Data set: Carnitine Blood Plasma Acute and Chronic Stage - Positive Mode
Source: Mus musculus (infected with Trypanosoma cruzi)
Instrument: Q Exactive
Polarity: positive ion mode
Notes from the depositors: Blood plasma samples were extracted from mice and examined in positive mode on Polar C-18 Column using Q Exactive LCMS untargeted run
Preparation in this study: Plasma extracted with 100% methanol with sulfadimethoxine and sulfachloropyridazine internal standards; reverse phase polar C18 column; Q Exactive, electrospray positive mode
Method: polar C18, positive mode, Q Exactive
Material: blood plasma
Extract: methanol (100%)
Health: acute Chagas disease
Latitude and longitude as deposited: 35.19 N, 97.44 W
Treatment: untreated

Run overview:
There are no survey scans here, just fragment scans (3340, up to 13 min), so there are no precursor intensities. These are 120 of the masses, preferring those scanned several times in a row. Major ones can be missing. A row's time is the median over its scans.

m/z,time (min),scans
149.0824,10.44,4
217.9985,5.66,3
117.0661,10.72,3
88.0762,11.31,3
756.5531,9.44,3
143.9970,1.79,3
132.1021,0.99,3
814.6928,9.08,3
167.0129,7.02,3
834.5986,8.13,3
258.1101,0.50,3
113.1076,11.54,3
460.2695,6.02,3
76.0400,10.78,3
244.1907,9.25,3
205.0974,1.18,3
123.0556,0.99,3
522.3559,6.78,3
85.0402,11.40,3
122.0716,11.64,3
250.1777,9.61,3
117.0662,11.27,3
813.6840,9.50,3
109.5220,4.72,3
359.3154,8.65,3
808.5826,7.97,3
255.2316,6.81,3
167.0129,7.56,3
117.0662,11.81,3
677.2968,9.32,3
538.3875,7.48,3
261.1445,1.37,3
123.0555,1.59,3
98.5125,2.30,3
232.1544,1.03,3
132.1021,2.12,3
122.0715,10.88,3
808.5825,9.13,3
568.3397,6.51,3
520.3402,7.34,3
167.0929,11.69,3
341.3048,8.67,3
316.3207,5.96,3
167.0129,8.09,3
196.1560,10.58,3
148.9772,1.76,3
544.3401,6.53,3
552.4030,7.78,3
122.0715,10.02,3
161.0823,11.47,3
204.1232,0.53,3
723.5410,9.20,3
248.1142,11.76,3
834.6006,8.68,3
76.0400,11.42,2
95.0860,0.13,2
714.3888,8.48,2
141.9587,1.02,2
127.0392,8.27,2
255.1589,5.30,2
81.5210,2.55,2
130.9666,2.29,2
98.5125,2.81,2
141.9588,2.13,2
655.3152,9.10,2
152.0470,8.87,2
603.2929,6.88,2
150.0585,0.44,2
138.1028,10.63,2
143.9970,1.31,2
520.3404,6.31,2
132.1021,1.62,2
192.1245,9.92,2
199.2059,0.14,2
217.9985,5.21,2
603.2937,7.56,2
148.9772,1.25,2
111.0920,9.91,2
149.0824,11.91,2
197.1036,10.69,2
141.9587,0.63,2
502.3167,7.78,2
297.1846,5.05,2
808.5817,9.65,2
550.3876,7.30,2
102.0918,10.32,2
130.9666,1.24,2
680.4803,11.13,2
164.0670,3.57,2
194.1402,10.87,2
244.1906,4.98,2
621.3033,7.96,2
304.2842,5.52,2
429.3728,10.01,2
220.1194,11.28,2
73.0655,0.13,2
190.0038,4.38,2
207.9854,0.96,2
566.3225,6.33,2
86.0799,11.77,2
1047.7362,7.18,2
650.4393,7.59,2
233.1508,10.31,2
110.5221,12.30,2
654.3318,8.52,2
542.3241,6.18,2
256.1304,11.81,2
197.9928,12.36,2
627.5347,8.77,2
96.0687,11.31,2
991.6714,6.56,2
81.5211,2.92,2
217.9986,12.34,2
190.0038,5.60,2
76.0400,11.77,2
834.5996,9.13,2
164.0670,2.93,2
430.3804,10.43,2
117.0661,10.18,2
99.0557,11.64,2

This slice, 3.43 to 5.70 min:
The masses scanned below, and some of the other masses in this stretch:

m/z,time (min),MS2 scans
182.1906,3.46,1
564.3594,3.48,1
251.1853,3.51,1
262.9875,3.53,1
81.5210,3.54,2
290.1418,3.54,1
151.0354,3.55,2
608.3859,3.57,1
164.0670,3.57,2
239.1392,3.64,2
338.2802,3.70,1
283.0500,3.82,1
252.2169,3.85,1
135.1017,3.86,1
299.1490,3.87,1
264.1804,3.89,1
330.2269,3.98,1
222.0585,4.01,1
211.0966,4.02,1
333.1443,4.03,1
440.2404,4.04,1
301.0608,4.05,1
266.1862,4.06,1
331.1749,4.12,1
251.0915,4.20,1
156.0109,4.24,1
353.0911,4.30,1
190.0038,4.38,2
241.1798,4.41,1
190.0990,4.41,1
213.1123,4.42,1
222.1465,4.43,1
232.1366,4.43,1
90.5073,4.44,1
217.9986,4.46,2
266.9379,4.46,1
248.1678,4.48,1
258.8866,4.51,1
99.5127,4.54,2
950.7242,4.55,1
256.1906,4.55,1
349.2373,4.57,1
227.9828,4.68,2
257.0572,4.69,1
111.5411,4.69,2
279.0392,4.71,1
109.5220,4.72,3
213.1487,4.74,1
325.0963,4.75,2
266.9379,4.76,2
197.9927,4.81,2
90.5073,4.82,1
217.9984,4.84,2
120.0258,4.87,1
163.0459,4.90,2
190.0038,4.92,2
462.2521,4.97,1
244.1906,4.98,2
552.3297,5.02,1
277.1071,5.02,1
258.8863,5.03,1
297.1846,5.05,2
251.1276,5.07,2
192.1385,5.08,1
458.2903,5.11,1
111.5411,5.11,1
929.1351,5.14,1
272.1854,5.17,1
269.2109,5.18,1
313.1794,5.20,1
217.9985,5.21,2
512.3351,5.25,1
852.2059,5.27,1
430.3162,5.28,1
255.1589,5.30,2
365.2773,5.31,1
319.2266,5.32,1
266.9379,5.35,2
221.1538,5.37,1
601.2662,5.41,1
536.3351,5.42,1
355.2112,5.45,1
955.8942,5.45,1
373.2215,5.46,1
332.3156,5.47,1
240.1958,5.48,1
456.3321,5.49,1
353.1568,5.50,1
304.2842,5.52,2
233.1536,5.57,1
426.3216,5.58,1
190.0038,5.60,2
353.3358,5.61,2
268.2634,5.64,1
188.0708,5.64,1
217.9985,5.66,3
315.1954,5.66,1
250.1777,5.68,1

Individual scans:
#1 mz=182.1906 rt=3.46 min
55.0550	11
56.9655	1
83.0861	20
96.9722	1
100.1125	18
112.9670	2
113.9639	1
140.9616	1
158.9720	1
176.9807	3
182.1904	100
Ion formula C12H24N+; adduct and structure open. Estimated probability 1.00. Class: Organonitrogen compounds.
Peaks: 55.0550 C4H7+; 83.0861 C6H11+ (loss of C6H13N); 100.1125 C6H14N+ (loss of C6H10); 182.1904 C12H24N+ (precursor)

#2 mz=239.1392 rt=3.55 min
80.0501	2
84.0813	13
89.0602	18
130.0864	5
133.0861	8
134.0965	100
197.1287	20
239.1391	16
Ion formula probably C12H19N2O3+. Estimated probability 0.72. Class: Carboxylic acids and derivatives.
Peaks: 84.0813 C5H10N+; 130.0864 C6H12NO2+; 134.0965 C9H12N+; 197.1287 C10H17N2O2+ (loss of C2H2O); 239.1391 C12H19N2O3+ (precursor)
Candidates for C12H18N2O3 [M+H]+, with the chance of each: CC(=O)NC(CCCCn1cccc1)C(=O)O (in silico) 17%; not listed 83%

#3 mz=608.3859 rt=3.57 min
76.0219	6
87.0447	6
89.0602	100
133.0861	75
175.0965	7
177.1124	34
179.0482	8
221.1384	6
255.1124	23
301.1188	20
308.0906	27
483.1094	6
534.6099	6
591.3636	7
Ion formula C26H58NO14+; adduct and structure open. Estimated probability 0.99. Class: Organooxygen compounds.
Peaks: 87.0447 C4H7O2+; 89.0602 C4H9O2+; 133.0861 C6H13O3+; 175.0965 C8H15O4+; 177.1124 C8H17O4+; 221.1384 C10H21O5+

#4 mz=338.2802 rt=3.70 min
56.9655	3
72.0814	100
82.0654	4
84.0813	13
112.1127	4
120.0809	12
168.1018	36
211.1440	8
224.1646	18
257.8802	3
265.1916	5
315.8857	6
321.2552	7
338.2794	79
Ion formula C19H36N3O2+; adduct and structure open. Estimated probability 0.99.
Peaks: 72.0814 C4H10N+; 82.0654 C5H8N+; 84.0813 C5H10N+; 120.0809 C8H10N+; 168.1018 C9H14NO2+; 211.1440 C11H19N2O2+; 224.1646 C13H22NO2+; 265.1916 C15H25N2O2+ (loss of C4H11N); 321.2552 C19H33N2O2+ (loss of NH3); 338.2794 C19H36N3O2+ (precursor)

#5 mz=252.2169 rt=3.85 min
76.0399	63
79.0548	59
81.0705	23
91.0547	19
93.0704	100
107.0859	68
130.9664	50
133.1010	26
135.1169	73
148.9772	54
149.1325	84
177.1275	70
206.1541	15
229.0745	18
No annotation.

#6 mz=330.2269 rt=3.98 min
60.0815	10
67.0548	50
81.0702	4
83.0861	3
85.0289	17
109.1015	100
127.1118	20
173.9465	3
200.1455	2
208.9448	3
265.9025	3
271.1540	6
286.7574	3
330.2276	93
C17H32NO5+; most likely C17H31NO5 as [M+H]+. No structure assigned. Estimated probability 0.89.
Peaks: 60.0815 C3H10N+; 67.0548 C5H7+; 81.0702 C6H9+; 85.0289 C4H5O2+; 109.1015 C8H13+; 127.1118 C8H15O+; 271.1540 C14H23O5+ (loss of C3H9N); 330.2276 C17H32NO5+ (precursor)

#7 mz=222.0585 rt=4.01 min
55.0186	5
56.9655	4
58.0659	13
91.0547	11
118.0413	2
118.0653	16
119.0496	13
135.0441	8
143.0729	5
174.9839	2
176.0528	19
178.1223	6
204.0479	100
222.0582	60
C11H12NO2S+; most likely C11H11NO2S as [M+H]+. No structure assigned. Estimated probability 0.95.
Peaks: 55.0186 C3H3O+; 58.0659 C3H8N+; 91.0547 C7H7+; 118.0653 C8H8N+; 119.0496 C8H7O+; 135.0441 C8H7O2+ (loss of C3H5NS); 176.0528 C10H10NS+ (loss of CH2O2); 204.0479 C11H10NOS+ (loss of H2O); 222.0582 C11H12NO2S+ (precursor)
Candidates for C11H11NO2S [M+H]+, with the chance of each: 4-(1,3-benzothiazol-2-yl)butanoic acid, O=C(O)CCCc1nc2ccccc2s1 20%; not listed 80%

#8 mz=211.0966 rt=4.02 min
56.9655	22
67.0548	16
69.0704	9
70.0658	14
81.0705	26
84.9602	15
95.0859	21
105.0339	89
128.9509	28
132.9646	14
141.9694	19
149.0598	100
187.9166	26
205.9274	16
Fragments with one fitting formula: 95.0859 C7H11+, 81.0705 C6H9+, 70.0658 C4H8N+, 69.0704 C5H9+, 67.0548 C5H7+.

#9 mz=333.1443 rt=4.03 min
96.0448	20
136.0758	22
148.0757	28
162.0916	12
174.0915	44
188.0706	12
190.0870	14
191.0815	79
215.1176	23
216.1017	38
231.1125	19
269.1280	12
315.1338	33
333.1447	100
C17H21N2O5+; most likely C17H20N2O5 as [M+H]+. No structure assigned. Estimated probability 0.86.
Peaks: 96.0448 C5H6NO+; 136.0758 C8H10NO+; 148.0757 C9H10NO+; 162.0916 C10H12NO+; 174.0915 C11H12NO+; 188.0706 C11H10NO2+; 190.0870 C11H12NO2+; 191.0815 C10H11N2O2+; 215.1176 C13H15N2O+; 216.1017 C13H14NO2+; 231.1125 C13H15N2O2+; 269.1280 C13H19NO5+•; 315.1338 C17H19N2O4+ (loss of H2O); 333.1447 C17H21N2O5+ (precursor)

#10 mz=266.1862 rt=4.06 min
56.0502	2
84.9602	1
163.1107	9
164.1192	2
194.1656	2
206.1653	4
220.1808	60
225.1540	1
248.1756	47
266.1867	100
C14H24N3O2+; most likely C14H23N3O2 as [M+H]+. No structure assigned. Estimated probability 0.87.
Peaks: 163.1107 C9H13N3+•; 206.1653 C12H20N3+ (loss of C2H4O2); 220.1808 C13H22N3+ (loss of CH2O2); 248.1756 C14H22N3O+ (loss of H2O); 266.1867 C14H24N3O2+ (precursor)

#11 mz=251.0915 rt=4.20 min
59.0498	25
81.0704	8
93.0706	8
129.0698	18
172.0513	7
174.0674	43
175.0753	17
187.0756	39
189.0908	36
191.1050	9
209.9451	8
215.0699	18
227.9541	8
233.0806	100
C13H15O5+; most likely C13H14O5 as [M+H]+. No structure assigned. Estimated probability 0.97.
Peaks: 59.0498 C3H7O+; 81.0704 C6H9+; 93.0706 C7H9+; 129.0698 C10H9+; 174.0674 C11H10O2+•; 175.0753 C11H11O2+ (loss of C2H4O3); 187.0756 C12H11O2+ (loss of CH2O2 + H2O); 189.0908 C12H13O2+ (loss of CH2O3); 233.0806 C13H13O4+ (loss of H2O)

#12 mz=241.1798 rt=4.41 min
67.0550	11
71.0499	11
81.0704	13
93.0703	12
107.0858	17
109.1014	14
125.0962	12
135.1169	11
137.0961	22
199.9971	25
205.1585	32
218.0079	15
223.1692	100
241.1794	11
C14H25O3+; most likely C14H24O3 as [M+H]+. No structure assigned. Estimated probability 0.81.
Peaks: 67.0550 C5H7+; 71.0499 C4H7O+; 81.0704 C6H9+; 93.0703 C7H9+; 107.0858 C8H11+; 109.1014 C8H13+; 125.0962 C8H13O+; 135.1169 C10H15+; 137.0961 C9H13O+; 205.1585 C14H21O+ (loss of 2 H2O); 223.1692 C14H23O2+ (loss of H2O); 241.1794 C14H25O3+ (precursor)

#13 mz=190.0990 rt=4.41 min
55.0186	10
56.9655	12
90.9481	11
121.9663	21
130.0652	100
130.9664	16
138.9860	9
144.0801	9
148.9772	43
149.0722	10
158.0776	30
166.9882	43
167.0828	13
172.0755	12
Fragments with one fitting formula: 130.0652 C9H8N+, 55.0186 C3H3O+. Often a marker: 130.0652 (indole methylene); isomers are possible.

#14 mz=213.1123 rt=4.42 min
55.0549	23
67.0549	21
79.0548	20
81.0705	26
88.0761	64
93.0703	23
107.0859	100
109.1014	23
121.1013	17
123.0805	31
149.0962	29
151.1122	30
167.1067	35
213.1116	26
C11H17O4+; most likely C11H16O4 as [M+H]+. No structure assigned. Estimated probability 0.89.
Peaks: 55.0549 C4H7+; 67.0549 C5H7+; 79.0548 C6H7+; 81.0705 C6H9+; 93.0703 C7H9+; 107.0859 C8H11+; 109.1014 C8H13+; 121.1013 C9H13+ (loss of C2H4O4); 123.0805 C8H11O+ (loss of C3H6O3); 149.0962 C10H13O+ (loss of CH2O2 + H2O); 151.1122 C10H15O+ (loss of CH2O3); 167.1067 C10H15O2+ (loss of CH2O2); 213.1116 C11H17O4+ (precursor)

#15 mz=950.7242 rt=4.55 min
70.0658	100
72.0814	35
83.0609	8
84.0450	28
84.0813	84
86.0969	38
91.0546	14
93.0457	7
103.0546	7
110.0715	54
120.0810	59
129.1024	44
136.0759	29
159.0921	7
Fragments with one fitting formula: 159.0921 C10H11N2+, 120.0810 C8H10N+, 110.0715 C5H8N3+, 103.0546 C8H7+, 91.0546 C7H7+, 86.0969 C5H12N+, 84.0813 C5H10N+, 84.0450 C4H6NO+, 83.0609 C4H7N2+, 72.0814 C4H10N+, 70.0658 C4H8N+. Often a marker: 120.0810 (phenylalanine immonium), 110.0715 (histidine immonium), 86.0969 (leucine or isoleucine immonium); isomers are possible.

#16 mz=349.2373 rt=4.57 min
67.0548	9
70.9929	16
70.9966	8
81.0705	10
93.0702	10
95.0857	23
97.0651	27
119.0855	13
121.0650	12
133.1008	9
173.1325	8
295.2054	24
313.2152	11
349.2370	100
Ion formula C21H33O4+; adduct and structure open. Estimated probability 1.00.
Peaks: 67.0548 C5H7+; 81.0705 C6H9+; 93.0702 C7H9+; 95.0857 C7H11+; 97.0651 C6H9O+; 119.0855 C9H11+; 121.0650 C8H9O+; 133.1008 C10H13+; 173.1325 C13H17+; 295.2054 C21H27O+ (loss of 3 H2O); 349.2370 C21H33O4+ (precursor)
Candidates for C21H32O4 [M+H]+, with the chance of each: 3,17,20-trihydroxy-pregn-5-en-11-one, CC(O)C1(O)CCC2C3CC=C4CC(O)CCC4(C)C3C(=O)CC21C 15%; Alfadolone, CC12CC(=O)C3C(CCC4CC(O)CCC43C)C1CCC2C(=O)CO 13%; CC(=O)C1(O)CCC2C3CCC4CC(O)CCC4(C)C3C(=O)CC21C 9%; 20beta-dihydrocorticosterone, CC12CCC(=O)C=C1CCC1C2C(O)CC2(C)C(C(O)CO)CCC12 6%; CC(O)C1(O)CCC2C3CC(O)C4=CC(=O)CCC4(C)C3CCC21C 6%; not listed 51%

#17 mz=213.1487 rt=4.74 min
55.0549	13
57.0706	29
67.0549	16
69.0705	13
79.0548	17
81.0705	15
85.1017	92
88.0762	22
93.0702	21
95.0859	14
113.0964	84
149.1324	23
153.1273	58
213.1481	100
Ion formula C12H21O3+; adduct and structure open. Estimated probability 0.99.
Peaks: 55.0549 C4H7+; 57.0706 C4H9+; 67.0549 C5H7+; 69.0705 C5H9+; 79.0548 C6H7+; 81.0705 C6H9+; 85.1017 C6H13+; 93.0702 C7H9+; 95.0859 C7H11+; 113.0964 C7H13O+; 149.1324 C11H17+ (loss of CH2O2 + H2O); 153.1273 C10H17O+ (loss of C2H4O2); 213.1481 C12H21O3+ (precursor)

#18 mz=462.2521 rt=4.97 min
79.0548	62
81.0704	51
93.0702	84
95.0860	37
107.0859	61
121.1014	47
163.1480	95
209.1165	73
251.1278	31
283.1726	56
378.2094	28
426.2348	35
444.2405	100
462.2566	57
Fragments with one fitting formula: 163.1480 C12H19+, 121.1014 C9H13+, 107.0859 C8H11+, 95.0860 C7H11+, 93.0702 C7H9+, 81.0704 C6H9+, 79.0548 C6H7+.

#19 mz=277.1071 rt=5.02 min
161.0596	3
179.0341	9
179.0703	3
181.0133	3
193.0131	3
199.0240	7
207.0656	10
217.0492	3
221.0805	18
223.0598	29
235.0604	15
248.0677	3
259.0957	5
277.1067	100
Ion formula C15H17O5+; adduct and structure open. Estimated probability 0.98.
Peaks: 161.0596 C10H9O2+; 179.0341 C9H7O4+ (loss of C6H10O); 179.0703 C10H11O3+ (loss of C5H6O2); 181.0133 C8H5O5+ (loss of C7H12); 193.0131 C9H5O5+ (loss of C6H12); 207.0656 C11H11O4+ (loss of C4H6O); 217.0492 C12H9O4+ (loss of C3H8O); 221.0805 C12H13O4+ (loss of C3H4O); 223.0598 C11H11O5+ (loss of C4H6); 235.0604 C12H11O5+ (loss of C3H6); 248.0677 C13H12O5+•; 277.1067 C15H17O5+ (precursor)

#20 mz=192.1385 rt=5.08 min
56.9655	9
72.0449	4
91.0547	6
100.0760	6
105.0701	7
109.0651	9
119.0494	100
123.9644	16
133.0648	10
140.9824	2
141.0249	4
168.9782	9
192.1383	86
Ion formula C12H18NO+; adduct and structure open. Estimated probability 1.00. Class: Benzene and substituted derivatives.
Peaks: 91.0547 C7H7+; 100.0760 C5H10NO+ (loss of C7H8); 105.0701 C8H9+ (loss of C4H9NO); 109.0651 C7H9O+ (loss of C5H9N); 119.0494 C8H7O+ (loss of C4H11N); 133.0648 C9H9O+ (loss of C3H9N); 192.1383 C12H18NO+ (precursor)

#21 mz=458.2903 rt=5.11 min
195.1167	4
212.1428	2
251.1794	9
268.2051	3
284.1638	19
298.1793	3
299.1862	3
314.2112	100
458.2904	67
Ion formula probably C27H40NO5+. Estimated probability 0.50.
Peaks: 251.1794 C19H23+; 284.1638 C15H24O5+•; 314.2112 C20H28NO2+; 458.2904 C27H40NO5+ (precursor)

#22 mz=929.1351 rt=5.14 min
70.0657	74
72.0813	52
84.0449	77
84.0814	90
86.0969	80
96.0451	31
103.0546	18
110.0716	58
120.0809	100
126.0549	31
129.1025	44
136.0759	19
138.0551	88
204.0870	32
Fragments with one fitting formula: 129.1025 C6H13N2O+, 120.0809 C8H10N+, 110.0716 C5H8N3+, 103.0546 C8H7+, 96.0451 C5H6NO+, 86.0969 C5H12N+, 84.0814 C5H10N+, 84.0449 C4H6NO+, 72.0813 C4H10N+, 70.0657 C4H8N+. Often a marker: 120.0809 (phenylalanine immonium), 110.0716 (histidine immonium), 86.0969 (leucine or isoleucine immonium); isomers are possible.

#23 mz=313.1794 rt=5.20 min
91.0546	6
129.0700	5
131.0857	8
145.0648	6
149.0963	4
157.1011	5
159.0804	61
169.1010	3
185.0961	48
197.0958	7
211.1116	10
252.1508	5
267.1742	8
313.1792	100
Ion formula C20H25O3+; adduct and structure open. Estimated probability 1.00. Class: Prenol lipids.
Peaks: 91.0546 C7H7+; 129.0700 C10H9+; 131.0857 C10H11+; 145.0648 C10H9O+; 149.0963 C10H13O+; 157.1011 C12H13+; 159.0804 C11H11O+; 169.1010 C13H13+; 185.0961 C13H13O+; 197.0958 C14H13O+; 211.1116 C15H15O+; 267.1742 C19H23O+ (loss of CH2O2); 313.1792 C20H25O3+ (precursor)

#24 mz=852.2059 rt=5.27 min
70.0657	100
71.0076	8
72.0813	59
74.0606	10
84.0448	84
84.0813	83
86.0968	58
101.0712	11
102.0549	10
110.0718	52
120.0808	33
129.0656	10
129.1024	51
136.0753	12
Fragments with one fitting formula: 129.0656 C5H9N2O2+, 120.0808 C8H10N+, 102.0549 C4H8NO2+, 101.0712 C4H9N2O+, 86.0968 C5H12N+, 84.0813 C5H10N+, 84.0448 C4H6NO+, 74.0606 C3H8NO+, 72.0813 C4H10N+, 70.0657 C4H8N+. Often a marker: 120.0808 (phenylalanine immonium), 84.0813 (lysine or pipecolate immonium), 84.0448 (glutamate or glutamine fragment); isomers are possible.

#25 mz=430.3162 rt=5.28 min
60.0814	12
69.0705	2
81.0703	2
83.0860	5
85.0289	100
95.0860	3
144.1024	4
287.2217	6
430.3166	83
Fragments are those of a acylcarnitine. Mass fits CAR 16:1;O2, C23H43NO6, as [M+H]+.
Peaks: 60.0814 C3H10N+; 83.0860 C6H11+; 85.0289 C4H5O2+; 287.2217 C16H31O4+; 430.3166 C23H44NO6+ (precursor)

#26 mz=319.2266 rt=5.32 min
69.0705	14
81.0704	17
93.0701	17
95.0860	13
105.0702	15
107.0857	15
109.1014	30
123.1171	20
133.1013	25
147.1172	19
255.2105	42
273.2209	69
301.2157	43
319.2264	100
Ion formula C20H31O3+; adduct and structure open. Estimated probability 1.00. Class: Prenol lipids.
Peaks: 69.0705 C5H9+; 81.0704 C6H9+; 93.0701 C7H9+; 95.0860 C7H11+; 105.0702 C8H9+; 107.0857 C8H11+; 109.1014 C8H13+; 123.1171 C9H15+; 133.1013 C10H13+; 147.1172 C11H15+; 255.2105 C19H27+ (loss of CH2O2 + H2O); 273.2209 C19H29O+ (loss of CH2O2); 301.2157 C20H29O2+ (loss of H2O); 319.2264 C20H31O3+ (precursor)

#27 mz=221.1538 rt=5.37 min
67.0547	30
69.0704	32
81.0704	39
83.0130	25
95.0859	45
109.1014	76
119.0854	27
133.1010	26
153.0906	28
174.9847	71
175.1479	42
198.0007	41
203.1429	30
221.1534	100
Ion formula C14H21O2+; adduct and structure open. Estimated probability 0.99.
Peaks: 67.0547 C5H7+; 69.0704 C5H9+; 81.0704 C6H9+; 83.0130 C4H3O2+; 95.0859 C7H11+; 109.1014 C8H13+; 119.0854 C9H11+; 133.1010 C10H13+ (loss of C4H8O2); 153.0906 C9H13O2+ (loss of C5H8); 175.1479 C13H19+ (loss of CH2O2); 203.1429 C14H19O+ (loss of H2O); 221.1534 C14H21O2+ (precursor)

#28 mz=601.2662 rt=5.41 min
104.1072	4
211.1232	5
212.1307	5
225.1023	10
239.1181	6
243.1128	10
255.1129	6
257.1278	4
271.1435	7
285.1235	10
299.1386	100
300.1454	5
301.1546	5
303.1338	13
Ion formula C33H37N4O7+; adduct and structure open. Estimated probability 0.95. Class: Tetrapyrroles and derivatives.
Peaks: 211.1232 C14H15N2+; 225.1023 C14H13N2O+; 239.1181 C15H15N2O+; 243.1128 C14H15N2O2+; 255.1129 C15H15N2O2+; 285.1235 C16H17N2O3+; 299.1386 C17H19N2O3+; 300.1454 C14H22NO6+; 301.1546 C17H21N2O3+; 303.1338 C16H19N2O4+

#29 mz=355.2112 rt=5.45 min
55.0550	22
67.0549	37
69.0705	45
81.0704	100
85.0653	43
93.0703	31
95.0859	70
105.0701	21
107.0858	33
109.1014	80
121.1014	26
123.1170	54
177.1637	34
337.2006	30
Ion formula C19H31O6+; adduct and structure open. Estimated probability 0.97.
Peaks: 55.0550 C4H7+; 67.0549 C5H7+; 69.0705 C5H9+; 81.0704 C6H9+; 85.0653 C5H9O+; 93.0703 C7H9+; 95.0859 C7H11+; 105.0701 C8H9+; 107.0858 C8H11+; 109.1014 C8H13+; 121.1014 C9H13+; 123.1170 C9H15+; 177.1637 C13H21+; 337.2006 C19H29O5+ (loss of H2O)

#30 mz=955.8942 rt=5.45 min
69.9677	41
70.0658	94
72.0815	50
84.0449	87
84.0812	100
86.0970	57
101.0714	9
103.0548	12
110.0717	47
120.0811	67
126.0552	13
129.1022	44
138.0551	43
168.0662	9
Fragments with one fitting formula: 168.0662 C8H10NO3+, 120.0811 C8H10N+, 110.0717 C5H8N3+, 103.0548 C8H7+, 101.0714 C4H9N2O+, 86.0970 C5H12N+, 84.0812 C5H10N+, 84.0449 C4H6NO+, 72.0815 C4H10N+, 70.0658 C4H8N+. Often a marker: 120.0811 (phenylalanine immonium), 110.0717 (histidine immonium), 86.0970 (leucine or isoleucine immonium); isomers are possible.

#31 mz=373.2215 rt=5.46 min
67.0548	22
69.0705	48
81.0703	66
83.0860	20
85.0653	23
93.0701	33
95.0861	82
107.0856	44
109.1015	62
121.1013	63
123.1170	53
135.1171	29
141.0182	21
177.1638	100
C19H33O7+; most likely C19H32O7 as [M+H]+. No structure assigned. Estimated probability 0.73.
Peaks: 67.0548 C5H7+; 69.0705 C5H9+; 81.0703 C6H9+; 83.0860 C6H11+; 85.0653 C5H9O+; 93.0701 C7H9+; 95.0861 C7H11+; 107.0856 C8H11+; 109.1015 C8H13+; 121.1013 C9H13+; 123.1170 C9H15+; 135.1171 C10H15+; 141.0182 C6H5O4+; 177.1638 C13H21+

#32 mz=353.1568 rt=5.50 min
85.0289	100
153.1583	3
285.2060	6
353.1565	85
Fragments with one fitting formula: 85.0289 C4H5O2+. Tentative formulas, best first: C16H26NaO7+ 0.34.

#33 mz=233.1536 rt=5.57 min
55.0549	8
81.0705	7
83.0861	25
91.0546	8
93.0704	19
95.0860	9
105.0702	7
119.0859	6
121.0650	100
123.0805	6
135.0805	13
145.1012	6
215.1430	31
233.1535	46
Ion formula C15H21O2+; adduct and structure open. Estimated probability 1.00.
Peaks: 55.0549 C4H7+; 81.0705 C6H9+; 83.0861 C6H11+; 91.0546 C7H7+; 93.0704 C7H9+; 95.0860 C7H11+; 105.0702 C8H9+; 119.0859 C9H11+; 121.0650 C8H9O+; 123.0805 C8H11O+; 135.0805 C9H11O+ (loss of C6H10O); 145.1012 C11H13+ (loss of C4H8O2); 215.1430 C15H19O+ (loss of H2O); 233.1535 C15H21O2+ (precursor)

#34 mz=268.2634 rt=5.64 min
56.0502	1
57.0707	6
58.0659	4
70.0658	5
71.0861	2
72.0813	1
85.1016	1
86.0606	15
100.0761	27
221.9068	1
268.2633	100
Ion formula C17H34NO+; adduct and structure open. Estimated probability 1.00.
Peaks: 56.0502 C3H6N+; 57.0707 C4H9+; 58.0659 C3H8N+; 70.0658 C4H8N+; 71.0861 C5H11+; 72.0813 C4H10N+; 86.0606 C4H8NO+; 100.0761 C5H10NO+; 268.2633 C17H34NO+ (precursor)

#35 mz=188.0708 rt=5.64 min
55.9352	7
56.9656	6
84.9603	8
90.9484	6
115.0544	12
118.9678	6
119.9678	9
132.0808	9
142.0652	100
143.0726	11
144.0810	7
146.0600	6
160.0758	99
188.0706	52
Ion formula C11H10NO2+; adduct and structure open. Estimated probability 1.00.
Peaks: 115.0544 C9H7+ (loss of C2H3NO2); 132.0808 C9H10N+ (loss of C2O2); 142.0652 C10H8N+ (loss of CH2O2); 143.0726 C10H9N+•; 144.0810 C10H10N+ (loss of CO2); 146.0600 C9H8NO+ (loss of C2H2O); 160.0758 C10H10NO+ (loss of CO); 188.0706 C11H10NO2+ (precursor)

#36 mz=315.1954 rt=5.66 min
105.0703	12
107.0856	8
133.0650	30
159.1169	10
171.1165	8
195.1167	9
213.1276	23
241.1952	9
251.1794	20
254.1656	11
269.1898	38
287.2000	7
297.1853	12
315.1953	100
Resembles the [M+H-H2O]+ spectrum of 7-hydroxy-1,4a-dimethyl-9-oxo-7-propan-2-yl-2,3,4,4b,5,6,10,10a-octahydrophenanthrene-1-carboxylic acid (CC(C)C1(O)C=C2C(=O)CC3C(C)(C(=O)O)CCCC3(C)C2CC1, m/z 317.2111); the precursor differs by -H2. (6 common, 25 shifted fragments) That gives C20H27O3+. The formula is firmer than the structure.
Peaks: 105.0703 C8H9+; 107.0856 C8H11+; 133.0650 C9H9O+; 159.1169 C12H15+; 171.1165 C13H15+; 195.1167 C15H15+; 213.1276 C15H17O+; 241.1952 C18H25+ (loss of C2H2O3); 251.1794 C19H23+ (loss of CH2O2 + H2O); 269.1898 C19H25O+ (loss of CH2O2); 297.1853 C20H25O2+ (loss of H2O); 315.1953 C20H27O3+ (precursor)

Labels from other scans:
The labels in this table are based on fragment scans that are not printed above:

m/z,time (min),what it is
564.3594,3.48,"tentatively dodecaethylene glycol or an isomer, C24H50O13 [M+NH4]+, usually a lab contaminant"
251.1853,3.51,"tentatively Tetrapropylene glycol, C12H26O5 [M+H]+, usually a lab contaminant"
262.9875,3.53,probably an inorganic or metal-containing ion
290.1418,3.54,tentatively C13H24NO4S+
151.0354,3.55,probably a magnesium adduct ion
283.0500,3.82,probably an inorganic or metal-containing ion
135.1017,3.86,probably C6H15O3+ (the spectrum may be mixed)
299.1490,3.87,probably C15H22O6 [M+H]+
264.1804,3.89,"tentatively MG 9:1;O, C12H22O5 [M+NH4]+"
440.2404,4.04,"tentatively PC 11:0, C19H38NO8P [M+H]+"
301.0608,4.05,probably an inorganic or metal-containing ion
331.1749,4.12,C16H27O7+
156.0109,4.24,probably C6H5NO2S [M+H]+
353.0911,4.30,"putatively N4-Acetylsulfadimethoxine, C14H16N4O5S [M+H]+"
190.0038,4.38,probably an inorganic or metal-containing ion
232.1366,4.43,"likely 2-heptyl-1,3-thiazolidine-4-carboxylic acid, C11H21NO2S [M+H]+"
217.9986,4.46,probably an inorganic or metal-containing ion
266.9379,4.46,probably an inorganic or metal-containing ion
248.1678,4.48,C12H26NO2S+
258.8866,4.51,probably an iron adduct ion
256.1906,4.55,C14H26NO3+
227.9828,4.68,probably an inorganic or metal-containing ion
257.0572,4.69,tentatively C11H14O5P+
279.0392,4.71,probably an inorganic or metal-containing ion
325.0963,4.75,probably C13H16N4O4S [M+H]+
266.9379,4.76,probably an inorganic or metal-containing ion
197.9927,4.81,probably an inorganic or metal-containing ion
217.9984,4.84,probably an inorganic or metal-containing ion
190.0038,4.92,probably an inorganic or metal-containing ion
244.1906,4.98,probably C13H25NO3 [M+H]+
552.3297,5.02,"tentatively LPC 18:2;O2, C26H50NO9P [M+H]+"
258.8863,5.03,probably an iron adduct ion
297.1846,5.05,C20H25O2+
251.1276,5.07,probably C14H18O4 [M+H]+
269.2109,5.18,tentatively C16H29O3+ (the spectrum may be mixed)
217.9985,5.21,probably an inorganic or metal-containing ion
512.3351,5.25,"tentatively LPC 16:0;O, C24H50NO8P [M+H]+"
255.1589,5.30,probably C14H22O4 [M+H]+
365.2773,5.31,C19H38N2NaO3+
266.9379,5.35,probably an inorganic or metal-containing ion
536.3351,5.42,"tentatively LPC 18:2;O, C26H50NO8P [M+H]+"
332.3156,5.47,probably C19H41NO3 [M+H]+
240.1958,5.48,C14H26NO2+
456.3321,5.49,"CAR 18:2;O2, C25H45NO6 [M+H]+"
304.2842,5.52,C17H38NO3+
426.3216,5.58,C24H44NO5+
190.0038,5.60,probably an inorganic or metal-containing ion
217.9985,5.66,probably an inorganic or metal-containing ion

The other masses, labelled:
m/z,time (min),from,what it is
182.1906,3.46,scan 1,C12H24N+
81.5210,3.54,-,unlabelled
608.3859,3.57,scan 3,C26H58NO14+
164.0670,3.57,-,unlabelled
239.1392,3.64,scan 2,tentatively C12H19N2O3+
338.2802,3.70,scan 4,C19H36N3O2+
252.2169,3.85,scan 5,unlabelled
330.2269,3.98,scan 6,probably C17H31NO5 [M+H]+
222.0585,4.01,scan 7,probably C11H11NO2S [M+H]+
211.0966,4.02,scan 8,unlabelled
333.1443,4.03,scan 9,probably C17H20N2O5 [M+H]+
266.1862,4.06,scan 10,probably C14H23N3O2 [M+H]+
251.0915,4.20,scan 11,probably C13H14O5 [M+H]+
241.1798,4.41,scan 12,probably C14H24O3 [M+H]+
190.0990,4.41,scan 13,unlabelled
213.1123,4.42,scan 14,probably C11H16O4 [M+H]+
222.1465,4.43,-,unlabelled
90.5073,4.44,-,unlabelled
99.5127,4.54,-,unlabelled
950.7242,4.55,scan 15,unlabelled
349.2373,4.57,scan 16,C21H33O4+
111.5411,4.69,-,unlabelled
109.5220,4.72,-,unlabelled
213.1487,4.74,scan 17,C12H21O3+
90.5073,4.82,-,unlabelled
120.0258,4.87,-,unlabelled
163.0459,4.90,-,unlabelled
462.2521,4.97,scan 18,unlabelled
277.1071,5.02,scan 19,C15H17O5+
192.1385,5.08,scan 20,C12H18NO+
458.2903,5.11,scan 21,tentatively C27H40NO5+
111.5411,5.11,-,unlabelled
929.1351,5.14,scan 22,unlabelled
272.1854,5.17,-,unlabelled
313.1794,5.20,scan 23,C20H25O3+
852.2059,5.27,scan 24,unlabelled
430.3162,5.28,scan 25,"CAR 16:1;O2, C23H43NO6 [M+H]+"
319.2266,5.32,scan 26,C20H31O3+
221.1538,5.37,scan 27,C14H21O2+
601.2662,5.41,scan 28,C33H37N4O7+
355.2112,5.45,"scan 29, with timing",probably [M+H-H2O]+ of the molecule that gives 373.2215 (C19H32O7)
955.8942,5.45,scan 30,unlabelled
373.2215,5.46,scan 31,probably C19H32O7 [M+H]+
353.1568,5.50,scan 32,unlabelled
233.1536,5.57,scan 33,C15H21O2+
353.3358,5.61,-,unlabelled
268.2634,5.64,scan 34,C17H34NO+
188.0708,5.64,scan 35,C11H10NO2+
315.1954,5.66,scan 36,C20H27O3+
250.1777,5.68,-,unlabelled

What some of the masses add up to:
- At 5.46 min, 2 masses probably come from one molecule, C19H32O7: 373.2215 [M+H]+ and 355.2112 [M+H-H2O]+.